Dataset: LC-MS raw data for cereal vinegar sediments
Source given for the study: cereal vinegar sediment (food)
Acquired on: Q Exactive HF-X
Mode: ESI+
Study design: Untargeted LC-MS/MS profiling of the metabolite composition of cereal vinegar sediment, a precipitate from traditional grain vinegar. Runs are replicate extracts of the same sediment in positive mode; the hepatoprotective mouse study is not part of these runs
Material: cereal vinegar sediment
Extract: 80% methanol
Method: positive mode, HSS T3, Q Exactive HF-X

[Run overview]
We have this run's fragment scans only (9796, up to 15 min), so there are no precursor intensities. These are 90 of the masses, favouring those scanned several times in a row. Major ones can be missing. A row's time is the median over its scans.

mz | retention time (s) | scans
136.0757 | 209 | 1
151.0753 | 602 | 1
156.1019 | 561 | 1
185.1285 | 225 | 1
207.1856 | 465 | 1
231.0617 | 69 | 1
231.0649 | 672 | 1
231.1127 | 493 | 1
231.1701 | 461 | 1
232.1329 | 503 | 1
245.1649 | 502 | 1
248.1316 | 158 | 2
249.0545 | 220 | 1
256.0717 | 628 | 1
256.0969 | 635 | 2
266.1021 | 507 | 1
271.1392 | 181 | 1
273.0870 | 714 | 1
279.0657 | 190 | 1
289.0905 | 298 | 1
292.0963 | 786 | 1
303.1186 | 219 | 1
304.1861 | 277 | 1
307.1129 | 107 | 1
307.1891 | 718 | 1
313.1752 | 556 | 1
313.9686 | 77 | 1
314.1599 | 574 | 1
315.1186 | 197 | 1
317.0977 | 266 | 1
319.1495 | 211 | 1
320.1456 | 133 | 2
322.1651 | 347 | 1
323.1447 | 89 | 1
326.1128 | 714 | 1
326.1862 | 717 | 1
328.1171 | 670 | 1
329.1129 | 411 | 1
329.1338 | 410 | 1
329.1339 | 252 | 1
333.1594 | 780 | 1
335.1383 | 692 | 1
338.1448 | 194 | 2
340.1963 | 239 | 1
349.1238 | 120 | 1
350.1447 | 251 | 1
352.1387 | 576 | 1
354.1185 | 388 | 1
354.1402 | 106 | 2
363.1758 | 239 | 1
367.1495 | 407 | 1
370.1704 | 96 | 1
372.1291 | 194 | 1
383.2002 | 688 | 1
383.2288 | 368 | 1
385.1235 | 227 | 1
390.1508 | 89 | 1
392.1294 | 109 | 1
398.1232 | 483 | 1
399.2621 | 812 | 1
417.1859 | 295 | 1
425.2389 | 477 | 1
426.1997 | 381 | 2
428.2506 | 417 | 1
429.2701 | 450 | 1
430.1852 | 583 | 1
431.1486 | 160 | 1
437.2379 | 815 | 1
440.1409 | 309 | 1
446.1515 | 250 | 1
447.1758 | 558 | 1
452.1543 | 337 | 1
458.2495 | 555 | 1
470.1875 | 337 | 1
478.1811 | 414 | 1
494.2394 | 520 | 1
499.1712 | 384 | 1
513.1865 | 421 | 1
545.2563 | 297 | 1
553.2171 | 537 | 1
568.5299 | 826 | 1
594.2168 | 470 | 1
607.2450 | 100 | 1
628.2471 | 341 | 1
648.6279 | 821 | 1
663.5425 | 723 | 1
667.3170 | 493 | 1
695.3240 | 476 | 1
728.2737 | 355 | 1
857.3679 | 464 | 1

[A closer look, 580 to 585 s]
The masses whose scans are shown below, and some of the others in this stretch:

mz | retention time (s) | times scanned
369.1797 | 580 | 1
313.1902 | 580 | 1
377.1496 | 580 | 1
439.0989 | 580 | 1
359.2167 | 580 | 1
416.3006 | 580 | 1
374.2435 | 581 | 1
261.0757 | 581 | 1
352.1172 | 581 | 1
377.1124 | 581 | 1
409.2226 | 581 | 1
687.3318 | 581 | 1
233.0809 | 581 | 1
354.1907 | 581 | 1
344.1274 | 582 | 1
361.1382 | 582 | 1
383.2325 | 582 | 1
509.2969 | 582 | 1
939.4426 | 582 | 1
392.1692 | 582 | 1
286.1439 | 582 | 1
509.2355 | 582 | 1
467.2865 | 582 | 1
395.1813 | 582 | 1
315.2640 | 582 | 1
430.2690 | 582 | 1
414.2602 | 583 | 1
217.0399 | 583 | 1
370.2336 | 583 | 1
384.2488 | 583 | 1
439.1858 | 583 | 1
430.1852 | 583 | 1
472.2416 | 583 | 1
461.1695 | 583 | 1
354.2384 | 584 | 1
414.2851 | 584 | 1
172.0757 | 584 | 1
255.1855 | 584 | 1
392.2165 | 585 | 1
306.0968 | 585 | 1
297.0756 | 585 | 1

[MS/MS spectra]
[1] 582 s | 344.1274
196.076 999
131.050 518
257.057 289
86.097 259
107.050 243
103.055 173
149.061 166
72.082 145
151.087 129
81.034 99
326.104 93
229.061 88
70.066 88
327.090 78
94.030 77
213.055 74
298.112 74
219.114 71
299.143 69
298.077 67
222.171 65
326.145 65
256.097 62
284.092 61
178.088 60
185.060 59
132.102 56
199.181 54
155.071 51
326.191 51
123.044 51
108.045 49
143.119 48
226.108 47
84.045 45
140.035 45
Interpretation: Likely calcium adduct ion: CaC16H22N3O3+. Estimated probability 0.54.

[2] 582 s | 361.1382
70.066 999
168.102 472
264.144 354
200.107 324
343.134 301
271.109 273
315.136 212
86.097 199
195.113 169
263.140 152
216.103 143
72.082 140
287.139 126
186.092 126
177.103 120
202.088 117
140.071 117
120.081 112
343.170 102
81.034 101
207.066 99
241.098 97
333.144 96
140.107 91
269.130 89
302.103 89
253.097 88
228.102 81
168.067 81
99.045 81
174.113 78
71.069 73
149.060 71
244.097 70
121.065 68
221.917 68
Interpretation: Ion formula probably C18H21N2O6+. Estimated probability 0.68.
Annotated peaks:
  315.136 = C17H19N2O4+
  302.103 = C16H16NO5+
  271.109 = C15H15N2O3+
  269.130 = C16H17N2O2+
  263.140 = C14H19N2O3+
  253.097 = C15H13N2O2+
  244.097 = C14H14NO3+
  241.098 = C14H13N2O2+
  228.102 = C14H14NO2+
  216.103 = C13H14NO2+
  207.066 = C11H11O4+
  202.088 = C12H12NO2+
  200.107 = C13H14NO+
  195.113 = C10H15N2O2+
  186.092 = C12H12NO+
  177.103 = C10H13N2O+
  174.113 = C8H16NO3+
  168.102 = C9H14NO2+
  168.067 = C8H10NO3+
  149.060 = C9H9O2+
  140.107 = C8H14NO+
  140.071 = C7H10NO2+
  121.065 = C8H9O+
  120.081 = C8H10N+
  99.045 = C5H7O2+
  86.097 = C5H12N+
  81.034 = C5H5O+
  72.082 = C4H10N+
  70.066 = C4H8N+

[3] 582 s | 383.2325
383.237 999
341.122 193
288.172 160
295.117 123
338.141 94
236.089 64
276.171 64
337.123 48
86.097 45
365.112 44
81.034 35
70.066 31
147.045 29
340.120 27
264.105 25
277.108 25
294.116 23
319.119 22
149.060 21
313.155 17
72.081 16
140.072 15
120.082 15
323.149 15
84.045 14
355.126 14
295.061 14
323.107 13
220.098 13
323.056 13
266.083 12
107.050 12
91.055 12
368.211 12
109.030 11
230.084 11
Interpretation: Small ions: 120.082 C8H10N+, 107.050 C7H7O+, 91.055 C7H7+, 86.097 C5H12N+, 84.045 C4H6NO+, 81.034 C5H5O+, 72.081 C4H10N+, 70.066 C4H8N+.

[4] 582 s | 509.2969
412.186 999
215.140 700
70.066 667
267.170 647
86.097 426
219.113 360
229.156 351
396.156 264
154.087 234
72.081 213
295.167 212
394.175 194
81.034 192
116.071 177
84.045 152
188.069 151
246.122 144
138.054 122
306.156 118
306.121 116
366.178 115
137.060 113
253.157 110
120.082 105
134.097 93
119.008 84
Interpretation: Small ions: 134.097 C9H12N+, 120.082 C8H10N+, 116.071 C5H10NO2+, 86.097 C5H12N+, 84.045 C4H6NO+, 81.034 C5H5O+, 72.081 C4H10N+, 70.066 C4H8N+.

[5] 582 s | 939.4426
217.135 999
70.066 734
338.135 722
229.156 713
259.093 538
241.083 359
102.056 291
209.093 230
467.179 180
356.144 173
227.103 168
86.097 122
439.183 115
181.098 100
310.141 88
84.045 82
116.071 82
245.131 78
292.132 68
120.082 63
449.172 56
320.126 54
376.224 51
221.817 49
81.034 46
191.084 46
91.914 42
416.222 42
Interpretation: Small ions: 120.082 C8H10N+, 116.071 C5H10NO2+, 102.056 C4H8NO2+, 86.097 C5H12N+, 84.045 C4H6NO+, 70.066 C4H8N+.

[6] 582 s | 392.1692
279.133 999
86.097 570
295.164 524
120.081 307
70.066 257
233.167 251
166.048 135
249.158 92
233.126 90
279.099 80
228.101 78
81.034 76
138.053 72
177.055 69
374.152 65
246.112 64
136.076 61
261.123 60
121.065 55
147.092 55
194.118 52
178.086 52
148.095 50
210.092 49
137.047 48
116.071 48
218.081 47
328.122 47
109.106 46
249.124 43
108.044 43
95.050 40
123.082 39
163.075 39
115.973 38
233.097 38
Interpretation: Small ions: 147.092 C9H11N2+, 136.076 C8H10NO+, 120.081 C8H10N+, 86.097 C5H12N+, 81.034 C5H5O+, 70.066 C4H8N+.

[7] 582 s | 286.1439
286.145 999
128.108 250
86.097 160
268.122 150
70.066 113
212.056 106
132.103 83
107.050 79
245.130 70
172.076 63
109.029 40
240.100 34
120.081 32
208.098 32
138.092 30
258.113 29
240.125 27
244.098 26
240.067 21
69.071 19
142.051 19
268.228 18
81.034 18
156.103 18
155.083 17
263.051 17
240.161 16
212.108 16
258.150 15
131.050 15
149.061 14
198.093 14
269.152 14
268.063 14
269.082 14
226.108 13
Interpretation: Likely formula C17H19NO3 ([M+H]+, ion C17H20NO3+). Estimated probability 0.76.
Annotated peaks:
  286.145 = C17H20NO3+ (precursor)
  258.150 = C16H20NO2+
  258.113 = C15H16NO3+
  244.098 = C14H14NO3+
  212.108 = C14H14NO+
  208.098 = C11H14NO3+
  198.093 = C13H12NO+
  172.076 = C11H10NO+
  156.103 = C8H14NO2+
  149.061 = C9H9O2+
  142.051 = C6H8NO3+
  138.092 = C8H12NO+
  132.103 = C6H14NO2+
  131.050 = C9H7O+
  128.108 = C7H14NO+
  120.081 = C8H10N+
  109.029 = C6H5O2+
  107.050 = C7H7O+
  86.097 = C5H12N+
  81.034 = C5H5O+
  70.066 = C4H8N+
  69.071 = C5H9+

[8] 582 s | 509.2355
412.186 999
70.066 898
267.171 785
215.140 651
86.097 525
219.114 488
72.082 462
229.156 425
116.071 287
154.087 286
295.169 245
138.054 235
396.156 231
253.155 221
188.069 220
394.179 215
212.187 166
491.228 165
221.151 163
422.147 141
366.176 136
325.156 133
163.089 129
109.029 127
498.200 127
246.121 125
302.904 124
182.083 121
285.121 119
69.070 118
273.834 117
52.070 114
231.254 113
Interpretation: Neutral losses: H2O to 491.228. Small ions: 154.087 C8H12NO2+, 116.071 C5H10NO2+, 109.029 C6H5O2+, 86.097 C5H12N+, 72.082 C4H10N+, 70.066 C4H8N+, 69.070 C5H9+.

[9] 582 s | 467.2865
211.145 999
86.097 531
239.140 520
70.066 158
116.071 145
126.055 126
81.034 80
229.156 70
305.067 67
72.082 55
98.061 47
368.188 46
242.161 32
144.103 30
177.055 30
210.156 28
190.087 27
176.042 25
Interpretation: Ion formula probably C23H39N4O6+. Estimated probability 0.63.
Annotated peaks:
  239.140 = C12H19N2O3+
  229.156 = C11H21N2O3+
  211.145 = C11H19N2O2+
  126.055 = C6H8NO2+
  116.071 = C5H10NO2+
  98.061 = C5H8NO+
  86.097 = C5H12N+
  81.034 = C5H5O+
  72.082 = C4H10N+
  70.066 = C4H8N+

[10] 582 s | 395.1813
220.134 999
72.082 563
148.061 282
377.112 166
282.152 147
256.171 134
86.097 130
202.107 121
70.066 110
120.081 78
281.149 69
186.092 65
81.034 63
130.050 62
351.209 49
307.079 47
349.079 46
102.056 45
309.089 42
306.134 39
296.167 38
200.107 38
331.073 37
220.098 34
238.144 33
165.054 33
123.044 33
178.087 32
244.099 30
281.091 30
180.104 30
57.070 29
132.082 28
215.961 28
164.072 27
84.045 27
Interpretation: Tentative formulas, best first: C19H27N2O7+, score 0.34. Small ions: 148.061 C5H10NO4+, 130.050 C5H8NO3+, 120.081 C8H10N+, 86.097 C5H12N+, 81.034 C5H5O+, 72.082 C4H10N+, 70.066 C4H8N+.

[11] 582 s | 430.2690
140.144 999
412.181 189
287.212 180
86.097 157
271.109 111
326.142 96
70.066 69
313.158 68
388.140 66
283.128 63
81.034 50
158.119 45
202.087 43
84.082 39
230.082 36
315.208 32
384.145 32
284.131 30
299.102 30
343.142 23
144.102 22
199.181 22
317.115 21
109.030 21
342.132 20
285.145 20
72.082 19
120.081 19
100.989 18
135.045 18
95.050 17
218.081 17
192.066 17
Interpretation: Tentative formulas, best first: C20H42NNaO5P+, score 0.10. Small ions: 140.144 C9H18N+, 86.097 C5H12N+, 70.066 C4H8N+.

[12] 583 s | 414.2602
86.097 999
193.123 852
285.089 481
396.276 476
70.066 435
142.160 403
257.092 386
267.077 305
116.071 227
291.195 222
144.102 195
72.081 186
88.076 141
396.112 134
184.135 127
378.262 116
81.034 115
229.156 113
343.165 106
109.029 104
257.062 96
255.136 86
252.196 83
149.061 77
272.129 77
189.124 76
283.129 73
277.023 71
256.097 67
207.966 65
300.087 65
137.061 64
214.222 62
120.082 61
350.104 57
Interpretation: Small ions: 144.102 C7H14NO2+, 142.160 C9H20N+, 137.061 C8H9O2+, 120.082 C8H10N+, 116.071 C5H10NO2+, 109.029 C6H5O2+, 88.076 C4H10NO+, 86.097 C5H12N+, 81.034 C5H5O+, 72.081 C4H10N+, 70.066 C4H8N+.

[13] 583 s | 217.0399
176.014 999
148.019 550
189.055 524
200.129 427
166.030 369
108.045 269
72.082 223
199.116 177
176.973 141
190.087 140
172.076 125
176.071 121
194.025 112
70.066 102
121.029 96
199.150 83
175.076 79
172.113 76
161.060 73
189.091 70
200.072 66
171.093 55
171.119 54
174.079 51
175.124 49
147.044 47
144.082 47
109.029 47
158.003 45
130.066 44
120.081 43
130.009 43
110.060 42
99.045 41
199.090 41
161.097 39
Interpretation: Small ions: 108.045 C6H6NO+, 70.066 C4H8N+.

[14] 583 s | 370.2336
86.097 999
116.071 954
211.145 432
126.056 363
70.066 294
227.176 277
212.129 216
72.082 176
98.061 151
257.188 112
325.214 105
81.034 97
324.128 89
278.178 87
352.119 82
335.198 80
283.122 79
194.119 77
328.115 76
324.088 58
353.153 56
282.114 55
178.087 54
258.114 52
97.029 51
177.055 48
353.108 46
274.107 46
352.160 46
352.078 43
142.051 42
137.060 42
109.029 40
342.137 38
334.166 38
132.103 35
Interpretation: Likely formula C18H31N3O5 ([M+H]+, ion C18H32N3O5+). Estimated probability 0.85. Likely class: Carboxylic acids and derivatives.
Annotated peaks:
  335.198 = C18H27N2O4+
  325.214 = C17H29N2O4+
  257.188 = C13H25N2O3+
  227.176 = C12H23N2O2+
  212.129 = C11H18NO3+
  211.145 = C11H19N2O2+
  194.119 = C11H16NO2+
  178.087 = C10H12NO2+
  177.055 = C10H9O3+
  142.051 = C6H8NO3+
  137.060 = C8H9O2+
  126.056 = C6H8NO2+
  116.071 = C5H10NO2+
  98.061 = C5H8NO+
  97.029 = C5H5O2+
  86.097 = C5H12N+
  81.034 = C5H5O+
  72.082 = C4H10N+
  70.066 = C4H8N+

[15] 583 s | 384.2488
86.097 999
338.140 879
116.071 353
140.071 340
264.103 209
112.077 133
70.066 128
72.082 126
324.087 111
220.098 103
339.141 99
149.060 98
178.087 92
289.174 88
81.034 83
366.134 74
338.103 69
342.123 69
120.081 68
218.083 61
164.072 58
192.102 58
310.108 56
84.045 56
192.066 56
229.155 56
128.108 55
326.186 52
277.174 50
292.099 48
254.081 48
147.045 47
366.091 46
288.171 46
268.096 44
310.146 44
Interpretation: Small ions: 140.071 C7H10NO2+, 128.108 C7H14NO+, 120.081 C8H10N+, 116.071 C5H10NO2+, 112.077 C6H10NO+, 86.097 C5H12N+, 84.045 C4H6NO+, 81.034 C5H5O+, 72.082 C4H10N+, 70.066 C4H8N+.

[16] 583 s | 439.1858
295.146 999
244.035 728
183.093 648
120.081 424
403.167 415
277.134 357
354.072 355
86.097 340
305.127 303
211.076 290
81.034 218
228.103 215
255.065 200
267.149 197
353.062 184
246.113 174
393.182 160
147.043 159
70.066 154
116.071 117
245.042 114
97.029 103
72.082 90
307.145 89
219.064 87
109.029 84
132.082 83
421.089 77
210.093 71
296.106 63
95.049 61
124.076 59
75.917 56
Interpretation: Neutral losses: 2 H2O to 403.167, CH2O2 to 393.182, C6H10O5 to 277.134. Small ions: 132.082 C9H10N+, 124.076 C7H10NO+, 120.081 C8H10N+, 116.071 C5H10NO2+, 109.029 C6H5O2+, 97.029 C5H5O2+, 95.049 C6H7O+, 86.097 C5H12N+, 81.034 C5H5O+, 72.082 C4H10N+, 70.066 C4H8N+.

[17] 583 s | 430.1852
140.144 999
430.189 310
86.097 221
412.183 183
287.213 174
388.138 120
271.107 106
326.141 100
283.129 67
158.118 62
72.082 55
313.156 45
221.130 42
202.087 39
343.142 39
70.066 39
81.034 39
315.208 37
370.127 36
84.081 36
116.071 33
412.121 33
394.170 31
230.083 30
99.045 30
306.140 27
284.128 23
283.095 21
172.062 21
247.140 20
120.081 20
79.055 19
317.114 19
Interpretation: Small ions: 158.118 C8H16NO2+, 140.144 C9H18N+, 86.097 C5H12N+, 72.082 C4H10N+.

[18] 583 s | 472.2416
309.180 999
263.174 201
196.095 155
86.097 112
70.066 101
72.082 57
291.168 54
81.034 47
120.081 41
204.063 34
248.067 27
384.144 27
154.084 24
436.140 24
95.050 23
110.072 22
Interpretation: Small ions: 86.097 C5H12N+, 72.082 C4H10N+, 70.066 C4H8N+.

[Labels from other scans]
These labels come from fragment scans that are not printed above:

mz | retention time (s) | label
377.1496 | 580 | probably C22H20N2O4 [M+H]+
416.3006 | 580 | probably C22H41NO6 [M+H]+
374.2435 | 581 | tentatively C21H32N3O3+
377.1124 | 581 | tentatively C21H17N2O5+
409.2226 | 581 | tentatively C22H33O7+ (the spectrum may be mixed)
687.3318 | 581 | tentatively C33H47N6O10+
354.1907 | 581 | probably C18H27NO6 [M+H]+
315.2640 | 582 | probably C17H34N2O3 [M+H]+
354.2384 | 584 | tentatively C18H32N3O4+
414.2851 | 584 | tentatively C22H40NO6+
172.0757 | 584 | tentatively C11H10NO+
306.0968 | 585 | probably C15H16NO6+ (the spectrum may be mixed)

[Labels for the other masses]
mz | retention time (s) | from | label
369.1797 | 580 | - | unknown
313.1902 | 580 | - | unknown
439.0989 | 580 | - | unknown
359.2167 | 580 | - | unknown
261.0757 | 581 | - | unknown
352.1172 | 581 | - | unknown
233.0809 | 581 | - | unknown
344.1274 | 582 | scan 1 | probably a calcium adduct ion
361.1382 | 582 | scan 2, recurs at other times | tentatively C18H21N2O6+ (perhaps background, or a peak's tail)
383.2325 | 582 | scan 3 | unknown
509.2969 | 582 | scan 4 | unknown
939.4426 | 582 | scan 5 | unknown
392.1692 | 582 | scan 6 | unknown
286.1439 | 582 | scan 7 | probably C17H19NO3 [M+H]+
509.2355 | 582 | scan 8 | unknown
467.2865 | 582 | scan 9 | tentatively C23H39N4O6+
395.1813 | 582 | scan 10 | unknown
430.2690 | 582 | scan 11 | unknown
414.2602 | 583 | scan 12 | unknown
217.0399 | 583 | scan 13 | unknown
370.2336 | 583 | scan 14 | probably C18H31N3O5 [M+H]+
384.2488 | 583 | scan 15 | unknown
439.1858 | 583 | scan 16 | unknown
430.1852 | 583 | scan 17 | unknown
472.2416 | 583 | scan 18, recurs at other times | unknown (perhaps background, or a peak's tail)
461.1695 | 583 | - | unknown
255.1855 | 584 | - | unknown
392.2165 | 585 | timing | probably [M+Na]+ of the molecule that gives 370.2336 (C18H31N3O5)
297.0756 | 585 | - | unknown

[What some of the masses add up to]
- At 583 s, 2 masses probably come from one molecule, C18H31N3O5: 370.2336 [M+H]+ and 392.2165 [M+Na]+.